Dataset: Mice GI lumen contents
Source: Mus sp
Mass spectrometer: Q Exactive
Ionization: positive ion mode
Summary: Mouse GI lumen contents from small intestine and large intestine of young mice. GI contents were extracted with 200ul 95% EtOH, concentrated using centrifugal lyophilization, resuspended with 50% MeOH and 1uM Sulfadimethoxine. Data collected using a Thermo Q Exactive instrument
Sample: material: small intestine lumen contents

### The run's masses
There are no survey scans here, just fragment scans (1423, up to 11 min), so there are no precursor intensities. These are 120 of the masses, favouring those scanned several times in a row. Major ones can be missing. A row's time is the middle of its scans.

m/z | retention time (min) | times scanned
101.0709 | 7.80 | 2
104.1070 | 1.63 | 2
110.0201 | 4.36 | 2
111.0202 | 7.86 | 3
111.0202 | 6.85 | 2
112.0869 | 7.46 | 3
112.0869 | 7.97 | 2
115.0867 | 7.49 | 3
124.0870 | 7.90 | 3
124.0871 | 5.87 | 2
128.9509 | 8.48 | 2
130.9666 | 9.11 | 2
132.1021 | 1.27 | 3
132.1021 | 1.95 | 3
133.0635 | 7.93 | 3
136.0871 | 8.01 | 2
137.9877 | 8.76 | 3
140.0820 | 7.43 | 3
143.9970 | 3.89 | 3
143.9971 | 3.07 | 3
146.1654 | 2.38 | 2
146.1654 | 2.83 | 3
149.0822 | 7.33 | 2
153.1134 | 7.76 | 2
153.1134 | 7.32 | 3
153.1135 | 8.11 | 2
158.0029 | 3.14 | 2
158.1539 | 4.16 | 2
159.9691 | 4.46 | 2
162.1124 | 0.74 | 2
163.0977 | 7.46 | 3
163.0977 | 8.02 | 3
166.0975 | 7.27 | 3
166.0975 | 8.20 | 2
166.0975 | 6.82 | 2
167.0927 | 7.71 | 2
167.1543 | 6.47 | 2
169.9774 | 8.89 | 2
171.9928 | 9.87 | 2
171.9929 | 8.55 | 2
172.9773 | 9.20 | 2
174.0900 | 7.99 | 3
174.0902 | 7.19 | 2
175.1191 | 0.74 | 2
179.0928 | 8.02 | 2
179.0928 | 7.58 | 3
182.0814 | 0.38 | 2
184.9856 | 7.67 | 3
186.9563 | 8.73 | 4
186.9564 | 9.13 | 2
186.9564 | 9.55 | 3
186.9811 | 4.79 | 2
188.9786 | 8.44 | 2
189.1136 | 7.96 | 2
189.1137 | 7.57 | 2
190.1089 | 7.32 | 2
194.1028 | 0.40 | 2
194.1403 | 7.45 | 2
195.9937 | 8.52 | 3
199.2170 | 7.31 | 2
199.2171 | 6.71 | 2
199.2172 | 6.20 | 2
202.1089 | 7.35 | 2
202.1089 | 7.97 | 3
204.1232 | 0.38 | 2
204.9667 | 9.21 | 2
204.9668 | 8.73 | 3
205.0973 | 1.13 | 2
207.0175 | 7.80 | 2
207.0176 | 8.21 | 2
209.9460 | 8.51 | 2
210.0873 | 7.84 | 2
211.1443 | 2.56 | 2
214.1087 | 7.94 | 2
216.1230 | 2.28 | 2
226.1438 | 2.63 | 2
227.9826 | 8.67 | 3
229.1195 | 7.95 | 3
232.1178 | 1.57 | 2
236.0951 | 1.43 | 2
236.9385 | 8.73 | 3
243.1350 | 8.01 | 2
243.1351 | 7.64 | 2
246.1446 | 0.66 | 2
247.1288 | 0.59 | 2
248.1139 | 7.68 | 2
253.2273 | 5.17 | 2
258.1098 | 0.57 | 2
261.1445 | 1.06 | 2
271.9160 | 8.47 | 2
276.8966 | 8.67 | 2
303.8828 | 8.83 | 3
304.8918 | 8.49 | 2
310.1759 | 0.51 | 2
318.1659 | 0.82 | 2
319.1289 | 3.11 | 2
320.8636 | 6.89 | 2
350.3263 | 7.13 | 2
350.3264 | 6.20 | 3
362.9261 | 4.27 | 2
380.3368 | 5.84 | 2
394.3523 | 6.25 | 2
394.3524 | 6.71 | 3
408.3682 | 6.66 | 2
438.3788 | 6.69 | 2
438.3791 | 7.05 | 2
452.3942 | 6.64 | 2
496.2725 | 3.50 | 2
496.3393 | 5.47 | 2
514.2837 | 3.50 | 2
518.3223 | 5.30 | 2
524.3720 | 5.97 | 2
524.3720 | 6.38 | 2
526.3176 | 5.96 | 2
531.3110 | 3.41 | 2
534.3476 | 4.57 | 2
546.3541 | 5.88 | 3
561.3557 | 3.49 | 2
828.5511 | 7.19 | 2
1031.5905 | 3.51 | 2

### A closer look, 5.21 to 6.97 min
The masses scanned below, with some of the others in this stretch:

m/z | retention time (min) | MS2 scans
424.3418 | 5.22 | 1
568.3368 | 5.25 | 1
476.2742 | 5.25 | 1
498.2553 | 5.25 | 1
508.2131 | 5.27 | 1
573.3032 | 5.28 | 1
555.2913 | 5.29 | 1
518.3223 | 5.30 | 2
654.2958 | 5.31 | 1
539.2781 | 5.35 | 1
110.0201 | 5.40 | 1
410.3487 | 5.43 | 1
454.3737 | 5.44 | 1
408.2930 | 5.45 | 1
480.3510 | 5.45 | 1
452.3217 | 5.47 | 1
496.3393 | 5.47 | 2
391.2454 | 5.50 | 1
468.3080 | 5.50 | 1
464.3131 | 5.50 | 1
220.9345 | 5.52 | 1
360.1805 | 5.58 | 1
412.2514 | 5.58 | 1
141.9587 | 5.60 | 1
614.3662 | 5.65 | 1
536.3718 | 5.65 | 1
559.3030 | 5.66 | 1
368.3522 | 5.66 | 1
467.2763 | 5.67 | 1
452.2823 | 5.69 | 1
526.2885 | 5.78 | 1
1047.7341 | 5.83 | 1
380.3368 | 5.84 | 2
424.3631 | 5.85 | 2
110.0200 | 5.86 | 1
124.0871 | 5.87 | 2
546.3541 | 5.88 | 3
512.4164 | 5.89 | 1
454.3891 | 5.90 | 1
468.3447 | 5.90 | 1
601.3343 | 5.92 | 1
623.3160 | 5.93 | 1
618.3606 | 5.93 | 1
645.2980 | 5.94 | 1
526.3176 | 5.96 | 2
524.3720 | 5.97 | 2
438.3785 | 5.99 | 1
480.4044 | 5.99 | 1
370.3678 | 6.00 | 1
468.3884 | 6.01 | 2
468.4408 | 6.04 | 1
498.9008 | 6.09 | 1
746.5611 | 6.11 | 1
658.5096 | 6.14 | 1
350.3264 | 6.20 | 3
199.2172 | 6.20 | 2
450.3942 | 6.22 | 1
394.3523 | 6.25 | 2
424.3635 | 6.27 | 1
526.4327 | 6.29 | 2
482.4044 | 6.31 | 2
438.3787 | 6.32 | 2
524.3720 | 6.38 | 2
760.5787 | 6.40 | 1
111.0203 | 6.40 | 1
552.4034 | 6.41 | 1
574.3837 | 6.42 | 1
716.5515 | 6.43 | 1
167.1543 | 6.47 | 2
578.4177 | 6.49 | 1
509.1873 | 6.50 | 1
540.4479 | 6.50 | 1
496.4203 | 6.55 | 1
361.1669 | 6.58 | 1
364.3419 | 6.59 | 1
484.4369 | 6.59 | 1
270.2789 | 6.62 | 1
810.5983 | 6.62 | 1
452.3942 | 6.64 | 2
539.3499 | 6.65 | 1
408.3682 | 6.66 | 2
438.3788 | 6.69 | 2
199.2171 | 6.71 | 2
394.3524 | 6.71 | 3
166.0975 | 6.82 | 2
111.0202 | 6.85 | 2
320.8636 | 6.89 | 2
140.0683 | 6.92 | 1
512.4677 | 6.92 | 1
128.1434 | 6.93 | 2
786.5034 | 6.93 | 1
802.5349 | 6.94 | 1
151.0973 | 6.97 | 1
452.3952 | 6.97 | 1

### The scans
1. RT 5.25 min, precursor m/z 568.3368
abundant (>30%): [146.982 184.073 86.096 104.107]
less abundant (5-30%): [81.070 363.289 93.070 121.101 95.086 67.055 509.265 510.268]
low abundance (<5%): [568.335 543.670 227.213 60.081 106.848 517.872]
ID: Tentative composition C28H52NNaO7P+. (p = 0.74).
Annotated peaks: 60.081 = C3H10N+; 67.055 = C5H7+; 81.070 = C6H9+; 86.096 = C5H12N+; 93.070 = C7H9+; 95.086 = C7H11+; 104.107 = C5H14NO+; 121.101 = C9H13+; 146.982 = C2H5NaO4P+; 363.289 = C23H39O3+; 509.265 = C25H43NaO7P+ (loss of C3H9N); 568.335 = C28H52NNaO7P+ (precursor)

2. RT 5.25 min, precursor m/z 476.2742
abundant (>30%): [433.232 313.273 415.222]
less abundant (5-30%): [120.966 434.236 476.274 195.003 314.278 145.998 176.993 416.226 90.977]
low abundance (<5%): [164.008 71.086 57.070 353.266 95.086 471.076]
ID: [M+Na]+ of C21H44NO7P. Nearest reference: LPE 16:0; the fit is partial.
Annotated peaks: 57.070 = C4H9+; 71.086 = C5H11+; 95.086 = C7H11+; 145.998 = C2H6NNaO3P+; 164.008 = C2H8NNaO4P+; 176.993 = C3H7NaO5P+; 195.003 = C3H9NaO6P+; 313.273 = C19H37O3+ (loss of C2H7NNaO4P); 353.266 = C19H38NaO4+ (loss of C2H6NO3P); 415.222 = C19H37NaO6P+ (loss of C2H7NO); 433.232 = C19H39NaO7P+ (loss of C2H5N); 476.274 = C21H44NNaO7P+ (precursor)

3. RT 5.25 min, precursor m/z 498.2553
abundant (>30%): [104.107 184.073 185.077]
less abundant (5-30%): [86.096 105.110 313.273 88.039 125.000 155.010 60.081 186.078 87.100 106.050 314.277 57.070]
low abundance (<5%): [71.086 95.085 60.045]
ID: Elutes with scan 2, and together they fit one molecule, C21H44NO7P, as [M+Na]+ there and [M+2Na-H]+ here. Going by this scan only: Low-mass fragments fit 106.050 C3H8NO3+, 104.107 C5H14NO+, 88.039 C3H6NO2+, 86.096 C5H12N+, 60.081 C3H10N+, 57.070 C4H9+. Often a marker: 104.107 (choline); isomers are possible.

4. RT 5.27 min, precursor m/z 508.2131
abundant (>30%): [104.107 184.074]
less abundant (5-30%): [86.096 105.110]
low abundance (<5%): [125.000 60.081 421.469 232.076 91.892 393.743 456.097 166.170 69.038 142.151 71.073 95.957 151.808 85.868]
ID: Low-mass fragments fit 104.107 C5H14NO+, 86.096 C5H12N+. Often a marker: 104.107 (choline); isomers are possible. Candidate ion formulas, none certain: C27H35NNaO5S+ 0.10.

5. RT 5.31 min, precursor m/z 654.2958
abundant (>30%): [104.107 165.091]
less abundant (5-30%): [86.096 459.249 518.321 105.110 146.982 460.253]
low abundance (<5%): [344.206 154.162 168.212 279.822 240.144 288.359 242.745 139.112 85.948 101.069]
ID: Low-mass fragments fit 104.107 C5H14NO+, 86.096 C5H12N+. Often a marker: 104.107 (choline), 86.096 (leucine or isoleucine immonium); isomers are possible.

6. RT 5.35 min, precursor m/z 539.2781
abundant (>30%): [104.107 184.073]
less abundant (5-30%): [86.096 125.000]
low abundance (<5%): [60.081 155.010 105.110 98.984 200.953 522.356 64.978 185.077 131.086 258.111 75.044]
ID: Low-mass fragments fit 104.107 C5H14NO+, 86.096 C5H12N+. Often a marker: 104.107 (choline); isomers are possible.

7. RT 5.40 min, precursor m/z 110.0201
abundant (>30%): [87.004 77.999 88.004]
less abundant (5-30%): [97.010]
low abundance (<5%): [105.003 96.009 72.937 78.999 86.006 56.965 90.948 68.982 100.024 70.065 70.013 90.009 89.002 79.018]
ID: Reads as inorganic or metal-containing ion. (p = 0.91)

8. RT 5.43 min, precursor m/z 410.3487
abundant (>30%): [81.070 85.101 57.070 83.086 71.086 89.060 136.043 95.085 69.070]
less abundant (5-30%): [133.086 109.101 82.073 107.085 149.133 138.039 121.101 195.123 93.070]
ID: Ion C21H48NO6+, likely [M+NH4]+ of C21H44O6; structure open. (p = 0.82). Class: Organooxygen compounds. A better scan would help confirm this.
Annotated peaks: 57.070 = C4H9+; 69.070 = C5H9+; 71.086 = C5H11+; 81.070 = C6H9+; 83.086 = C6H11+; 85.101 = C6H13+; 93.070 = C7H9+; 95.085 = C7H11+; 107.085 = C8H11+; 109.101 = C8H13+; 121.101 = C9H13+; 149.133 = C11H17+; 195.123 = C8H19O5+
Candidates for C21H44O6 [M+NH4]+, with the chance of each: CCCCCCCCCCOCC(C)OCCOCCOCCOCCO (in silico): 0.07; CCCCCCCCCCOCCCOCCOCCOCCOCCO (in silico): 0.04; not listed: 0.89

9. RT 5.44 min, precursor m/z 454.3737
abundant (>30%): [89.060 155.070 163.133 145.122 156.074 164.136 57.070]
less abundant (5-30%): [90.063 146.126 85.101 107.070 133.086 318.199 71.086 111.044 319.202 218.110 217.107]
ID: Ion C23H52NO7+, likely [M+NH4]+ of C23H48O7; structure open. A better scan would help confirm this. (p = 0.92).
Annotated peaks: 57.070 = C4H9+; 71.086 = C5H11+; 85.101 = C6H13+; 89.060 = C4H9O2+; 107.070 = C4H11O3+; 111.044 = C6H7O2+; 133.086 = C6H13O3+; 145.122 = C8H17O2+; 155.070 = C8H11O3+; 163.133 = C8H19O3+; 217.107 = C10H17O5+
Candidates for C23H48O7 [M+NH4]+, with the chance of each: CCCCCCCCCCOCC(C)OCCOCCOCCOCCOCCO (in silico): 0.15; not listed: 0.85

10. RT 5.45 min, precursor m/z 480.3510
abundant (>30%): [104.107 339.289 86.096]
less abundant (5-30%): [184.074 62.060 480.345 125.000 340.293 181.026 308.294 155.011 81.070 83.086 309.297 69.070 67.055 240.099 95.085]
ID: Low-mass fragments fit 104.107 C5H14NO+, 95.085 C7H11+, 86.096 C5H12N+, 83.086 C6H11+, 81.070 C6H9+, 69.070 C5H9+, 67.055 C5H7+, 62.060 C2H8NO+. Often a marker: 104.107 (choline); isomers are possible.

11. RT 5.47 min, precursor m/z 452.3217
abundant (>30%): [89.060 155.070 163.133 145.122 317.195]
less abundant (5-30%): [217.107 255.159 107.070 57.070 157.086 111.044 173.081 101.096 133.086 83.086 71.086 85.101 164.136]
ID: Likely Bis[2-(2-butoxyethoxy)ethyl] hexandioate, CCCCOCCOCCOC(=O)CCCCC(=O)OCCOCCOCCCC (C22H42O8, [M+NH4]+). (p = 0.71).
Annotated peaks: 57.070 = C4H9+ (piece *CCCC); 71.086 = C5H11+; 83.086 = C6H11+; 85.101 = C6H13+; 89.060 = C4H9O2+; 101.096 = C6H13O+ (piece *CCOCCCC); 107.070 = C4H11O3+; 111.044 = C6H7O2+; 133.086 = C6H13O3+; 145.122 = C8H17O2+ (piece *CCOCCOCCCC); 155.070 = C8H11O3+; 157.086 = C8H13O3+; 163.133 = C8H19O3+ (piece *OCCOCCOCCCC); 173.081 = C8H13O4+; 217.107 = C10H17O5+
Candidates for C22H42O8 [M+NH4]+, with the chance of each: Bis[2-(2-butoxyethoxy)ethyl] hexandioate, CCCCOCCOCCOC(=O)CCCCC(=O)OCCOCCOCCCC: 0.71; not listed: 0.29

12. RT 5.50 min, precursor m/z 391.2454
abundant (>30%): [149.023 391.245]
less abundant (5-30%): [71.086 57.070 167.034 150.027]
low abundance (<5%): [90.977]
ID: Tentative composition C21H36NaO5+. The call may need more than this one scan. (p = 0.64).
Annotated peaks: 57.070 = C4H9+; 71.086 = C5H11+; 149.023 = C8H5O3+; 167.034 = C8H7O4+; 391.245 = C21H36NaO5+ (precursor)
Candidates for C21H36O5 [M+Na]+, with the chance of each: 1,2r-diacetoxy-4r-hydroxy-n-heptadeca-16-yne, C#CCCCCCCCCCCCC(O)CC(COC(C)=O)OC(C)=O: 0.05; [(2R,4R)-2-acetyloxy-1-hydroxyheptadec-16-yn-4-yl] acetate, C#CCCCCCCCCCCCC(CC(CO)OC(C)=O)OC(C)=O: 0.05; not listed: 0.90

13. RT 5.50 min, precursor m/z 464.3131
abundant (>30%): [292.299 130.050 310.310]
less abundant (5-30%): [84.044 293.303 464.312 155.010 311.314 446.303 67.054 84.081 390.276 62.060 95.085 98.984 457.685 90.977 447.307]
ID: Probably LPE O-18:2, C23H46NO6P, as [M+H]+. (p = 0.84).
Annotated peaks: 62.060 = C2H8NO+; 67.054 = C5H7+; 84.044 = C4H6NO+; 84.081 = C5H10N+; 95.085 = C7H11+; 98.984 = H4O4P+; 130.050 = C5H8NO3+; 155.010 = C3H8O5P+; 292.299 = C20H38N+ (loss of C3H9O6P); 310.310 = C20H40NO+ (loss of C3H7O5P); 390.276 = C20H41NO4P+ (loss of C3H6O2); 446.303 = C23H45NO5P+ (loss of H2O); 464.312 = C23H47NO6P+ (precursor)

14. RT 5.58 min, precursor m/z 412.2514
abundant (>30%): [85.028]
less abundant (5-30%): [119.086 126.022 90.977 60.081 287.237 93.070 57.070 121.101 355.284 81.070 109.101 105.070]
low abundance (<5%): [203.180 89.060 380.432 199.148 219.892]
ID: Candidate ion formulas, none certain: C22H38NO4S+ 0.81. The first would be C22H37NO4S as [M+H]+. If C22H38NO4S+: peaks explained: 287.237 C20H31O+, 203.180 C15H23+, 126.022 C2H8NO3S+, 121.101 C9H13+, 119.086 C9H11+, 109.101 C8H13+, 105.070 C8H9+, 93.070 C7H9+, 85.028 C4H5O2+, 81.070 C6H9+, 60.081 C3H10N+, 57.070 C4H9+.

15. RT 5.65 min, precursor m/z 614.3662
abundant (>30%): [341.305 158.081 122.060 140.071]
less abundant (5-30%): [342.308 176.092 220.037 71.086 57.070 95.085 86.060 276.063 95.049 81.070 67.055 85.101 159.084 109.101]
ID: Low-mass fragments fit 158.081 C7H12NO3+, 140.071 C7H10NO2+, 122.060 C7H8NO+, 109.101 C8H13+, 95.085 C7H11+, 95.049 C6H7O+, 86.060 C4H8NO+, 85.101 C6H13+, 81.070 C6H9+, 71.086 C5H11+, 67.055 C5H7+, 57.070 C4H9+. Candidate ion formulas, none certain: C33H53NNaO8+ 0.16.

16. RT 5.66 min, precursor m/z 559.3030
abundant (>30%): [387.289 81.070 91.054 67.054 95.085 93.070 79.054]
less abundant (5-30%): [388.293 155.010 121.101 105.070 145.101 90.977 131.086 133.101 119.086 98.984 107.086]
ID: Tentatively the lipid LPG 22:5 (C28H47O9P, [M+H]+). (p = 0.65).
Annotated peaks: 67.054 = C5H7+; 79.054 = C6H7+; 81.070 = C6H9+; 91.054 = C7H7+; 93.070 = C7H9+; 95.085 = C7H11+; 98.984 = H4O4P+; 105.070 = C8H9+; 107.086 = C8H11+; 119.086 = C9H11+; 121.101 = C9H13+; 131.086 = C10H11+; 133.101 = C10H13+; 145.101 = C11H13+; 155.010 = C3H8O5P+; 387.289 = C25H39O3+ (loss of C3H9O6P)

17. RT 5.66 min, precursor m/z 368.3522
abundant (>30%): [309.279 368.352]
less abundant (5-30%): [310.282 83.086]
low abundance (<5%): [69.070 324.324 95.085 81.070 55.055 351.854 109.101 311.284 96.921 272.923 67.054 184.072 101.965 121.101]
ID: Tentatively the lipid FA 18:1 ester of choline (C23H46NO2, [M]+). (p = 0.64).
Annotated peaks: 69.070 = C5H9+; 83.086 = C6H11+; 309.279 = C20H37O2+ (loss of C3H9N); 368.352 = C23H46NO2+ (precursor)

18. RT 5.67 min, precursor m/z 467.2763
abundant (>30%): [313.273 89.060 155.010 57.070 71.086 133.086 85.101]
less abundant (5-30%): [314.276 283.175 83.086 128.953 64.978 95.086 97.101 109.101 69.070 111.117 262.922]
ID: Tentative composition C22H44O8P+. This ion alone may not settle the call. (p = 0.67).
Annotated peaks: 57.070 = C4H9+; 69.070 = C5H9+; 71.086 = C5H11+; 83.086 = C6H11+; 85.101 = C6H13+; 89.060 = C4H9O2+; 95.086 = C7H11+; 97.101 = C7H13+; 109.101 = C8H13+; 111.117 = C8H15+; 133.086 = C6H13O3+; 155.010 = C3H8O5P+; 313.273 = C19H37O3+ (loss of C3H7O5P)

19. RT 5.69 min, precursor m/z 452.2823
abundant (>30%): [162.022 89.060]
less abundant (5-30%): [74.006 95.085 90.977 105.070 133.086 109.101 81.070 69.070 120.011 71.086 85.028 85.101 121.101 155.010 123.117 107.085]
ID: Tentative composition C25H42NO4S+. A better scan would help confirm this. (p = 0.72).
Annotated peaks: 69.070 = C5H9+; 71.086 = C5H11+; 74.006 = C2H4NS+; 81.070 = C6H9+; 85.028 = C4H5O2+; 85.101 = C6H13+; 95.085 = C7H11+; 105.070 = C8H9+; 107.085 = C8H11+; 109.101 = C8H13+; 120.011 = C3H6NO2S+; 121.101 = C9H13+; 123.117 = C9H15+; 162.022 = C5H8NO3S+
Candidates for C25H41NO4S [M+H]+, with the chance of each: CC(=O)NC(CS(=O)CC=C(C)CCC=C(C)CCC=C(C)CCC=C(C)C)C(=O)O: 0.33; not listed: 0.67

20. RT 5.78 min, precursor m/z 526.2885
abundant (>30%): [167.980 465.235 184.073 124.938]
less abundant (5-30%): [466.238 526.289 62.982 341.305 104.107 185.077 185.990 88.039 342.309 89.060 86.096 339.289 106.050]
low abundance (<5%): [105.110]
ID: Low-mass fragments fit 106.050 C3H8NO3+, 104.107 C5H14NO+, 89.060 C4H9O2+, 88.039 C3H6NO2+, 86.096 C5H12N+.

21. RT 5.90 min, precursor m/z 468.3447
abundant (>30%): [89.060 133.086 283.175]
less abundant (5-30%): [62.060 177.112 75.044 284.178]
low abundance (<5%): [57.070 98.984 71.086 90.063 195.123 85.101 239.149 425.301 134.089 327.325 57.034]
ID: Tentatively the lipid LPE O-18:0 (C23H50NO6P, [M+H]+). (p = 0.58).
Annotated peaks: 57.070 = C4H9+; 62.060 = C2H8NO+; 75.044 = C3H7O2+; 98.984 = H4O4P+

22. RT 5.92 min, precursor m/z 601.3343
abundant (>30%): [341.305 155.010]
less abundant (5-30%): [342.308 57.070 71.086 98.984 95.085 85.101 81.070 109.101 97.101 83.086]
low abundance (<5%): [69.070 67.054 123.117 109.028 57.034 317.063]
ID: Probably LPI 18:0, C27H53O12P, as [M+H]+. (p = 0.73).
Annotated peaks: 57.070 = C4H9+; 69.070 = C5H9+; 71.086 = C5H11+; 81.070 = C6H9+; 83.086 = C6H11+; 85.101 = C6H13+; 95.085 = C7H11+; 97.101 = C7H13+; 98.984 = H4O4P+; 109.101 = C8H13+; 155.010 = C3H8O5P+; 341.305 = C21H41O3+

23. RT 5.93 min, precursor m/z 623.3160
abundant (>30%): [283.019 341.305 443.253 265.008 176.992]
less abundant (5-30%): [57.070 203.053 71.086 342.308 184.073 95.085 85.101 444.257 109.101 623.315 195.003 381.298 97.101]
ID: Appears at about the same time as scan 22, and together they fit one molecule, C27H53O12P, as [M+H]+ there and [M+Na]+ here. Probably LPI 18:0, C27H53O12P, as [M+Na]+. (p = 0.76).
Annotated peaks: 57.070 = C4H9+; 71.086 = C5H11+; 85.101 = C6H13+; 95.085 = C7H11+; 97.101 = C7H13+; 109.101 = C8H13+; 176.992 = C3H7NaO5P+; 195.003 = C3H9NaO6P+; 203.053 = C6H12NaO6+; 265.008 = C6H11NaO8P+; 283.019 = C6H13NaO9P+; 341.305 = C21H41O3+; 381.298 = C21H42NaO4+; 443.253 = C21H41NaO6P+ (loss of C6H12O6); 623.315 = C27H53NaO12P+ (precursor)

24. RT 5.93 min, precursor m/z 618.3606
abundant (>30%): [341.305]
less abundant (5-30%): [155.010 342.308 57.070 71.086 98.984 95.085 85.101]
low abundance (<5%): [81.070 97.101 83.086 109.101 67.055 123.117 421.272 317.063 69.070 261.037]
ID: Comes out with scan 22, and together they fit one molecule, C27H53O12P, as [M+H]+ there and [M+NH4]+ here. Probably LPI 18:0, C27H53O12P, as [M+NH4]+. (p = 0.79).
Annotated peaks: 57.070 = C4H9+; 71.086 = C5H11+; 81.070 = C6H9+; 83.086 = C6H11+; 85.101 = C6H13+; 95.085 = C7H11+; 97.101 = C7H13+; 98.984 = H4O4P+; 109.101 = C8H13+; 155.010 = C3H8O5P+; 341.305 = C21H41O3+

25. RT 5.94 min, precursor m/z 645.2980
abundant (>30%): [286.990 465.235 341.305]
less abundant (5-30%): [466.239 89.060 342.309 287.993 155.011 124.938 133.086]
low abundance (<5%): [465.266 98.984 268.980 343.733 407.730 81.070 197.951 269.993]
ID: Elutes with scan 22, and together they fit one molecule, C27H53O12P, as [M+H]+ there and [M+2Na-H]+ here. Going by this scan only: Losses from the precursor: C6H12O6 to 465.235. Low-mass fragments fit 133.086 C6H13O3+, 89.060 C4H9O2+.

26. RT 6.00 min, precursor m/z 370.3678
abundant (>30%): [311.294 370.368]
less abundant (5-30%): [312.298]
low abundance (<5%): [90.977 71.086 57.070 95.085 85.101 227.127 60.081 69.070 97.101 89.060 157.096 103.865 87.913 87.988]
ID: Likely Choline stearate, CCCCCCCCCCCCCCCCCC(=O)OCC[N+](C)(C)C or a close isomer (C23H48NO2, [M]+). (p = 0.79).
Annotated peaks: 311.294 = C20H39O2+ (loss of C3H9N); 370.368 = C23H48NO2+ (precursor)

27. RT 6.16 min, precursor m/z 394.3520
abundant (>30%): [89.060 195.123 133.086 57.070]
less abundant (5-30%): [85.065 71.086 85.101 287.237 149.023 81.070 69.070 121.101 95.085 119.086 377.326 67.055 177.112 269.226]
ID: Ion C21H48NO5+, likely [M+NH4]+ of C21H44O5; structure open. (p = 0.90). Class: Organooxygen compounds.
Annotated peaks: 57.070 = C4H9+; 67.055 = C5H7+; 69.070 = C5H9+; 71.086 = C5H11+; 81.070 = C6H9+; 85.065 = C5H9O+; 85.101 = C6H13+; 95.085 = C7H11+; 119.086 = C9H11+; 121.101 = C9H13+; 195.123 = C8H19O5+ (loss of C13H29N); 377.326 = C21H45O5+ (loss of NH3)

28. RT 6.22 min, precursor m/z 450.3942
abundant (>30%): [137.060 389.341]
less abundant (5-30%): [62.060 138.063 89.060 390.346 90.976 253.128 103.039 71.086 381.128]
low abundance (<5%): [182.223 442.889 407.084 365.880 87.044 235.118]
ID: Candidate ion formulas, none certain: C28H52NO3+ 0.85. The first would be C28H51NO3 as [M+H]+. If C28H52NO3+: fragments: 389.341 C26H45O2+, 137.060 C8H9O2+, 103.039 C4H7O3+, 87.044 C4H7O2+, 71.086 C5H11+, 62.060 C2H8NO+.

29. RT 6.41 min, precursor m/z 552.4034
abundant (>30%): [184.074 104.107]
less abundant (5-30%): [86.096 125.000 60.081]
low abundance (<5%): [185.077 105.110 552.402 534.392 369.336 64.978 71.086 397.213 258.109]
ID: Level 3: LPC 20:0 | C28H58NO7P | [M+H]+.
Annotated peaks: 60.081 = C3H10N+; 86.096 = C5H12N+; 104.107 = C5H14NO+; 125.000 = C2H6O4P+; 184.074 = C5H15NO4P+; 552.402 = C28H59NO7P+ (precursor)

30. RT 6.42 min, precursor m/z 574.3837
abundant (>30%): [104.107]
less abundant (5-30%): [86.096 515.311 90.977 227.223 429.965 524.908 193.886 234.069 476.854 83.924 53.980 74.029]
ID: Elutes with scan 29, and the two masses fit one molecule, C28H58NO7P, as [M+H]+ there and [M+Na]+ here. Probably PC O-20:0, C28H58NO7P, as [M+Na]+. This ion alone may not settle the call. (p = 0.78).
Annotated peaks: 86.096 = C5H12N+; 104.107 = C5H14NO+; 515.311 = C25H49NaO7P+ (loss of C3H9N)

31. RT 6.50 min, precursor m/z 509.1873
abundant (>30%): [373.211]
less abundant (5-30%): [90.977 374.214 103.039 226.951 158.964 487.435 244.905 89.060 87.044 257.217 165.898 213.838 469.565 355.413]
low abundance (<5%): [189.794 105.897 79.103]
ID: Low-mass fragments fit 103.039 C4H7O3+, 89.060 C4H9O2+, 87.044 C4H7O2+.

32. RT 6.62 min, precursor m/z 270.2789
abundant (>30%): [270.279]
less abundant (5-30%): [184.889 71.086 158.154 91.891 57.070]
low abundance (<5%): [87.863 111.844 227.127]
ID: Ion C17H36NO+, likely [M+H]+ of C17H35NO; structure open.

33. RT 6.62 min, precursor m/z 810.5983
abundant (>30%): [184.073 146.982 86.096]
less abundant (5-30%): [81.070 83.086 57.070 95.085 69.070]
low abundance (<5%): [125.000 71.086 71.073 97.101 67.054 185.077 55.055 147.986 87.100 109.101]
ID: Ion C46H85NO8P+, likely [M+H]+ of C46H84NO8P; structure open. A better scan would help confirm this. (p = 0.85).
Annotated peaks: 57.070 = C4H9+; 69.070 = C5H9+; 71.086 = C5H11+; 81.070 = C6H9+; 83.086 = C6H11+; 86.096 = C5H12N+; 95.085 = C7H11+; 125.000 = C2H6O4P+; 184.073 = C5H15NO4P+

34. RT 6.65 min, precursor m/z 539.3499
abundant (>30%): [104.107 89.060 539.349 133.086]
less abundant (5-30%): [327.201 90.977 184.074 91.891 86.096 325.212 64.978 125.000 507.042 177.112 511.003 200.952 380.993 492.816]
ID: Low-mass fragments fit 133.086 C6H13O3+, 104.107 C5H14NO+, 89.060 C4H9O2+, 86.096 C5H12N+. Often a marker: 133.086 (polyethylene glycol unit), 104.107 (choline), 89.060 (polyethylene glycol unit); isomers are possible.

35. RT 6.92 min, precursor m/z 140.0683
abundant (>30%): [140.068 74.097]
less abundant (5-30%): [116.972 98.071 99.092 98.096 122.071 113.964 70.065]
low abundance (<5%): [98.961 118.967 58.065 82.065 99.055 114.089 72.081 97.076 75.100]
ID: Low-mass fragments fit 99.055 C4H7N2O+, 98.071 C4H8N3+, 72.081 C4H10N+, 70.065 C4H8N+, 58.065 C3H8N+.

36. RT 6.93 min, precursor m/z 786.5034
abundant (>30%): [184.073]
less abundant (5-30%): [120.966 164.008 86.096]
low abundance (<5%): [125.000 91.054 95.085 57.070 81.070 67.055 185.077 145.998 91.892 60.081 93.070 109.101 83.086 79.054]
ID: Tentative composition C43H74NNaO8P+. (p = 0.77).
Annotated peaks: 86.096 = C5H12N+; 164.008 = C2H8NNaO4P+

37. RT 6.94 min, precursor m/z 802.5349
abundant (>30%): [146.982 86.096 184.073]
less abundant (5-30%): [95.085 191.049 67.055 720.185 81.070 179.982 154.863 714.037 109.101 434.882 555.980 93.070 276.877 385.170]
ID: Ion C44H78NNaO8P+, likely [M+Na]+ of C44H78NO8P; structure open. (p = 0.84). Class: Glycerophospholipids.
Annotated peaks: 67.055 = C5H7+; 81.070 = C6H9+; 86.096 = C5H12N+; 93.070 = C7H9+; 95.085 = C7H11+; 109.101 = C8H13+; 146.982 = C2H5NaO4P+; 179.982 = C5H4NNaO3P+

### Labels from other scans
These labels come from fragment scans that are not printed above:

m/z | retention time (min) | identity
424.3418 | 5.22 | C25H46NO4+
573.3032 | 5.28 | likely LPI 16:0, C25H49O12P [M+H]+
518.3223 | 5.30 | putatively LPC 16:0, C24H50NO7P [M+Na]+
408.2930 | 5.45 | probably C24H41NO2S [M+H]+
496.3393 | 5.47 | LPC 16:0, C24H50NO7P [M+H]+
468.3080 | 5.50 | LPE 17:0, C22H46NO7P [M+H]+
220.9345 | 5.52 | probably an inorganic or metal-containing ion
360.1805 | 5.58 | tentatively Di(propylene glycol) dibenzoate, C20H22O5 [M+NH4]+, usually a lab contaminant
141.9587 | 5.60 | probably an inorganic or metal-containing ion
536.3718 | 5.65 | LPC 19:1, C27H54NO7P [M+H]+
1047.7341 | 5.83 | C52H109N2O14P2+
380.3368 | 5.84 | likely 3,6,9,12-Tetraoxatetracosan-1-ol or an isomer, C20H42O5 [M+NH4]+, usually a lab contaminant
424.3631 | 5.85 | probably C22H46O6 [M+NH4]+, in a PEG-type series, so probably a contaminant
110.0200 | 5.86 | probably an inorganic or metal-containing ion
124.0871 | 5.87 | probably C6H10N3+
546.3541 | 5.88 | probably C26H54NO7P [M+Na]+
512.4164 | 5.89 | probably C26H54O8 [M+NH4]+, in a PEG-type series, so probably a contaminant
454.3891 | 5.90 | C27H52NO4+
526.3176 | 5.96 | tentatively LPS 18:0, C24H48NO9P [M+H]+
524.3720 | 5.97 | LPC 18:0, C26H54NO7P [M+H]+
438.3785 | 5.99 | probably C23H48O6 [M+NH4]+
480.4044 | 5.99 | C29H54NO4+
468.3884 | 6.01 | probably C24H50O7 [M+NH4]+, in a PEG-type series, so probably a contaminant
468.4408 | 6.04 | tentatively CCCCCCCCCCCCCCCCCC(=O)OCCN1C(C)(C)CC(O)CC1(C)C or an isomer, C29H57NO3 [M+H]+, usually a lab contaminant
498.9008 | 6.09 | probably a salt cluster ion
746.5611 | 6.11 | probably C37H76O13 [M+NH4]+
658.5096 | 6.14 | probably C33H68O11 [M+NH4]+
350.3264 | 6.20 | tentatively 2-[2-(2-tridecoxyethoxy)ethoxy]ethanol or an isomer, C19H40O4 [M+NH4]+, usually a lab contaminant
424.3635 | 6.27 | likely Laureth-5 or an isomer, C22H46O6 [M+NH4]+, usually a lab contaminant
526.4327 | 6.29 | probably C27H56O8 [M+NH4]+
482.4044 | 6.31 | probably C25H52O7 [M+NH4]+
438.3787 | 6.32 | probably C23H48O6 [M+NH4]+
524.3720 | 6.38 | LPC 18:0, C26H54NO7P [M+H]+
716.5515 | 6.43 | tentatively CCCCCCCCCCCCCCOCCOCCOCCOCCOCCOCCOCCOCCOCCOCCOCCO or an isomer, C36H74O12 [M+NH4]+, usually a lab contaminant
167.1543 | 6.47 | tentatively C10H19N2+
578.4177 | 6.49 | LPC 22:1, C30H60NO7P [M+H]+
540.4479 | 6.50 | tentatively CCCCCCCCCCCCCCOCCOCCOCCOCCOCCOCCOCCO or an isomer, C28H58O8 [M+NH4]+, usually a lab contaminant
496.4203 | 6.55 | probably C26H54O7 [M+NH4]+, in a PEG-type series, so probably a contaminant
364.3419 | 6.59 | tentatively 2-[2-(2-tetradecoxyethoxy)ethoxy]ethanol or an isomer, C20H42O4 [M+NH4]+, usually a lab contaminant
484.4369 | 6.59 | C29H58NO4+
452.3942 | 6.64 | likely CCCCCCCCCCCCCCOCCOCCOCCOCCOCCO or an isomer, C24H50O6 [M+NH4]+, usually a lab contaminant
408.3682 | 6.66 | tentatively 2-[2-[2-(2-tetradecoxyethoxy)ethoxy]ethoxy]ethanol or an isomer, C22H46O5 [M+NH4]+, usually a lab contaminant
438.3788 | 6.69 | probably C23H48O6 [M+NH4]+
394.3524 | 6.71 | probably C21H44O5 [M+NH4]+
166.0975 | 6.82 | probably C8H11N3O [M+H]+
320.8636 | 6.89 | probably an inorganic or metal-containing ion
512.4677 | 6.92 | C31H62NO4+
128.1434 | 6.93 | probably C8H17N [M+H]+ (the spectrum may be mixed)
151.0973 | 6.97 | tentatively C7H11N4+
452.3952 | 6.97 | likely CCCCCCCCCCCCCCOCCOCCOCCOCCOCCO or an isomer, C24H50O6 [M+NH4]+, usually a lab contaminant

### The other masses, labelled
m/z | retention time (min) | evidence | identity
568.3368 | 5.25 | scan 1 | tentatively C28H52NNaO7P+
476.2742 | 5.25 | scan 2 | tentatively LPE 16:0 or an isomer, C21H44NO7P [M+Na]+
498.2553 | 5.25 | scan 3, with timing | probably [M+2Na-H]+ of the molecule that gives 476.2742 (tentatively LPE 16:0 or an isomer)
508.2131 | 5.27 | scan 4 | unknown
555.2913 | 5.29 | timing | probably [M+H-H2O]+ of the molecule that gives 573.3032 (likely LPI 16:0)
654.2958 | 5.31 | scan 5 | unknown
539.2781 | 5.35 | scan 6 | unknown
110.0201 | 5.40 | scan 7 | probably an inorganic or metal-containing ion
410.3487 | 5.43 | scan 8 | probably C21H44O6 [M+NH4]+
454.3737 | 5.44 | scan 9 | probably C23H48O7 [M+NH4]+
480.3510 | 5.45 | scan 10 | unknown
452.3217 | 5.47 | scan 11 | likely Bis[2-(2-butoxyethoxy)ethyl] hexandioate, C22H42O8 [M+NH4]+, usually a lab contaminant
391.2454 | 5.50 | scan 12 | tentatively C21H36NaO5+
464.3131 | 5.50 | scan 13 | likely LPE O-18:2, C23H46NO6P [M+H]+
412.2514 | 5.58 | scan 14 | unknown
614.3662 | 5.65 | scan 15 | unknown
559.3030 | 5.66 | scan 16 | tentatively LPG 22:5, C28H47O9P [M+H]+
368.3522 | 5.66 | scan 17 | tentatively FA 18:1 ester of choline, C23H46NO2 [M]+
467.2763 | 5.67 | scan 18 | tentatively C22H44O8P+
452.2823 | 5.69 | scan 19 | tentatively C25H42NO4S+
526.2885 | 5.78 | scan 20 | unknown
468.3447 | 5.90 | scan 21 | tentatively LPE O-18:0, C23H50NO6P [M+H]+
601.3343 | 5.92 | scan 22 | likely LPI 18:0, C27H53O12P [M+H]+
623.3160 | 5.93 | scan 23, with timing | probably [M+Na]+ of the molecule that gives 601.3343 (likely LPI 18:0)
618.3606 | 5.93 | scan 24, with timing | probably [M+NH4]+ of the molecule that gives 601.3343 (likely LPI 18:0)
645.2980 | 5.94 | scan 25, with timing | probably [M+2Na-H]+ of the molecule that gives 601.3343 (likely LPI 18:0)
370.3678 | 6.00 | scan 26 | likely Choline stearate or an isomer, C23H48NO2 [M]+
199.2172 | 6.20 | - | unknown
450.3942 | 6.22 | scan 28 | unknown
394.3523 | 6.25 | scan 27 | probably C21H44O5 [M+NH4]+
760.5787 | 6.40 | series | likely an ethoxylated polymer, one of a series 44.026 Da apart in neutral mass
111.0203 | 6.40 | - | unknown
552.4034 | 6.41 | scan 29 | LPC 20:0, C28H58NO7P [M+H]+
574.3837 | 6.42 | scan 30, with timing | probably [M+Na]+ of the molecule that gives 552.4034 (LPC 20:0)
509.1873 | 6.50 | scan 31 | unknown
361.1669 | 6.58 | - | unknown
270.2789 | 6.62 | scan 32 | probably C17H35NO [M+H]+
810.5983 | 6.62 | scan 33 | probably C46H84NO8P [M+H]+
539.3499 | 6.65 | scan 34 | unknown
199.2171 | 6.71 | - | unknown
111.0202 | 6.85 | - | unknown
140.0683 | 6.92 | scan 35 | unknown
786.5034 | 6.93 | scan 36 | tentatively C43H74NNaO8P+
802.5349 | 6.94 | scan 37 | probably C44H78NO8P [M+Na]+

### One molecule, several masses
- At 5.25 min, 2 masses probably come from one molecule, tentatively LPE 16:0 or an isomer (C21H44NO7P): 476.2742 [M+Na]+ and 498.2553 [M+2Na-H]+.
- At 5.28 min, 2 masses probably come from one molecule, likely LPI 16:0 (C25H49O12P): 573.3032 [M+H]+ and 555.2913 [M+H-H2O]+.
- At 5.92 min, 4 masses probably come from one molecule, likely LPI 18:0 (C27H53O12P): 601.3343 [M+H]+, 623.3160 [M+Na]+, 618.3606 [M+NH4]+ and 645.2980 [M+2Na-H]+.
- At 6.41 min, 2 masses probably come from one molecule, LPC 20:0 (C28H58NO7P): 552.4034 [M+H]+ and 574.3837 [M+Na]+.